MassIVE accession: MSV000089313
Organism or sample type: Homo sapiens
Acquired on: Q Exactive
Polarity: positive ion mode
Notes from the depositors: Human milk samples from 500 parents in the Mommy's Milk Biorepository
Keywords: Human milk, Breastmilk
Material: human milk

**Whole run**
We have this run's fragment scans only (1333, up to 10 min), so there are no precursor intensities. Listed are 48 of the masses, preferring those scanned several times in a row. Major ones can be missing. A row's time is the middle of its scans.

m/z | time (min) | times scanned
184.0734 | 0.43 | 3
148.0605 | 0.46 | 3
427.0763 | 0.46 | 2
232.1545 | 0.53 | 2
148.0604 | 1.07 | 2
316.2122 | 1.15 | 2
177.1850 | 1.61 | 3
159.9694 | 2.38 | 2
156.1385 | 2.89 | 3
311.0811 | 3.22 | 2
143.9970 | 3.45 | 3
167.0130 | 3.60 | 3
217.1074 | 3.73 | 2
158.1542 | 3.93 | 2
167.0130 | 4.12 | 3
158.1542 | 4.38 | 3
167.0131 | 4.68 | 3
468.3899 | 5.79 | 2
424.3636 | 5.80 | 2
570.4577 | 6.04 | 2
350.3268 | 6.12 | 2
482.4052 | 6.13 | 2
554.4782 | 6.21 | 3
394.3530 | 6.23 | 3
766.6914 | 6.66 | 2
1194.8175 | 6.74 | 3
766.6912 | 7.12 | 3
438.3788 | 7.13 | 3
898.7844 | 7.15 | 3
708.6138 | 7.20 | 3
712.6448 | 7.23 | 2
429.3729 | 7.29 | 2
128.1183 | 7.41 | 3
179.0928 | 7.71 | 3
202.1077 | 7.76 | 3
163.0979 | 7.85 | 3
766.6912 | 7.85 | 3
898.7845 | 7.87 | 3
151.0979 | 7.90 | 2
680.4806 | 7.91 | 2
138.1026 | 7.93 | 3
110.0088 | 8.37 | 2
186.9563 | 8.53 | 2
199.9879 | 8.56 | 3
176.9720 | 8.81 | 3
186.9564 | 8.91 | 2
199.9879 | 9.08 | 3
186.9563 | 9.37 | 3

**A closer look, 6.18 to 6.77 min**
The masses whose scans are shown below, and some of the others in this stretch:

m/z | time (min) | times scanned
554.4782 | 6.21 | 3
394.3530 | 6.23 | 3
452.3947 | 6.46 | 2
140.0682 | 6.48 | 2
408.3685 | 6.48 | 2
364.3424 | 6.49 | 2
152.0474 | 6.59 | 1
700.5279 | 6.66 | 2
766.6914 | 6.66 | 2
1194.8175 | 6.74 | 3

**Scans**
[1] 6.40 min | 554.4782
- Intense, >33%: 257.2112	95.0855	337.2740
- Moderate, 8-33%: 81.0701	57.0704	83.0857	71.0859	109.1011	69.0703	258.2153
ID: Ion C33H64NO5+, likely [M+NH4]+ of C33H60O5; structure open.
Annotated peaks:
- 57.0704 C4H9+
- 69.0703 C5H9+
- 71.0859 C5H11+
- 81.0701 C6H9+
- 83.0857 C6H11+
- 95.0855 C7H11+
- 109.1011 C8H13+
- 257.2112 C15H29O3+
- 337.2740 C21H37O3+

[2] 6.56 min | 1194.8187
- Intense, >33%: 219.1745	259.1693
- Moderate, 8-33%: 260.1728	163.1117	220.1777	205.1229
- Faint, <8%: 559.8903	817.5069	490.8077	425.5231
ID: Tentatively Antioxidant 1010, CC(C)(C)c1cc(CCC(=O)OCC(COC(=O)CCc2cc(C(C)(C)C)c(O)c(C(C)(C)C)c2)(COC(=O)CCc2cc(C(C)(C)C)c(O)c(C(C)(C)C)c2)COC(=O)CCc2cc(C(C)(C)C)c(O)c(C(C)(C)C)c2)cc(C(C)(C)C)c1O (C73H108O12, [M+NH4]+).
Chance of each structure for C73H108O12 [M+NH4]+:
- Antioxidant 1010, CC(C)(C)c1cc(CCC(=O)OCC(COC(=O)CCc2cc(C(C)(C)C)c(O)c(C(C)(C)C)c2)(COC(=O)CCc2cc(C(C)(C)C)c(O)c(C(C)(C)C)c2)COC(=O)CCc2cc(C(C)(C)C)c(O)c(C(C)(C)C)c2)cc(C(C)(C)C)c1O (0.56)
- CC(C)Cc1cc(CCC(=O)OCC(COC(=O)CCc2cc(CC(C)C)c(O)c(CC(C)C)c2)(COC(=O)CCc2cc(CC(C)C)c(O)c(CC(C)C)c2)COC(=O)CCc2cc(CC(C)C)c(O)c(CC(C)C)c2)cc(CC(C)C)c1O (0.03)
- something else (0.41)
Annotated peaks:
- 163.1117 C11H15O+
- 205.1229 C13H17O2+
- 219.1745 C15H23O+
- 259.1693 C17H23O2+
- 817.5069 C53H69O7+

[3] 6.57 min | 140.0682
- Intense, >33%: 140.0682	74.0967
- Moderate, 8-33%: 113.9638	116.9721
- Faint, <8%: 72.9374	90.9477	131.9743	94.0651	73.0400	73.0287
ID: Small ions: 73.0400 C2H5N2O+, 73.0287 C3H5O2+. No formula scored well. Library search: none.

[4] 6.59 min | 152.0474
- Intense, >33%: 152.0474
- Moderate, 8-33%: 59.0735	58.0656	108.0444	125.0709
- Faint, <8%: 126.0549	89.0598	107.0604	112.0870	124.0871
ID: Ion C6H11KNO+, likely [M+K]+ of C6H11NO; structure open. This ion alone may not settle the call.
Annotated peaks:
- 58.0656 C3H8N+ (C3H3KO lost)
- 152.0474 C6H11KNO+ precursor

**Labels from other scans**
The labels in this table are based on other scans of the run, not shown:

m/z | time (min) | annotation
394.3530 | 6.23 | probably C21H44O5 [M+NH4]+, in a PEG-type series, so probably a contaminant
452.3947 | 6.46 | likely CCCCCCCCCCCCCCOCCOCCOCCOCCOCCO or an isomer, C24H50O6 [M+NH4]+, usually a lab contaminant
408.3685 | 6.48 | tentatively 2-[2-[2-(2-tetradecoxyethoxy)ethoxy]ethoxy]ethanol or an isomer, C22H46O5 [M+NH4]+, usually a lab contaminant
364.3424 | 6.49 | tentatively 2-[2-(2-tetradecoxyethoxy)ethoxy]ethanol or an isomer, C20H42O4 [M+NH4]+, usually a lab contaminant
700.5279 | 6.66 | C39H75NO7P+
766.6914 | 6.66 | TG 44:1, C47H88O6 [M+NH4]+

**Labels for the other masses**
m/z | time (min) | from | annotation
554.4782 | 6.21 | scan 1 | probably C33H60O5 [M+NH4]+
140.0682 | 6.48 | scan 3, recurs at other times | unassigned (perhaps background, or a peak's tail)
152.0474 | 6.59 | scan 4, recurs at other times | probably C6H11NO [M+K]+ (perhaps background, or a peak's tail)
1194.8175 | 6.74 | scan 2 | tentatively Antioxidant 1010, C73H108O12 [M+NH4]+, usually a lab contaminant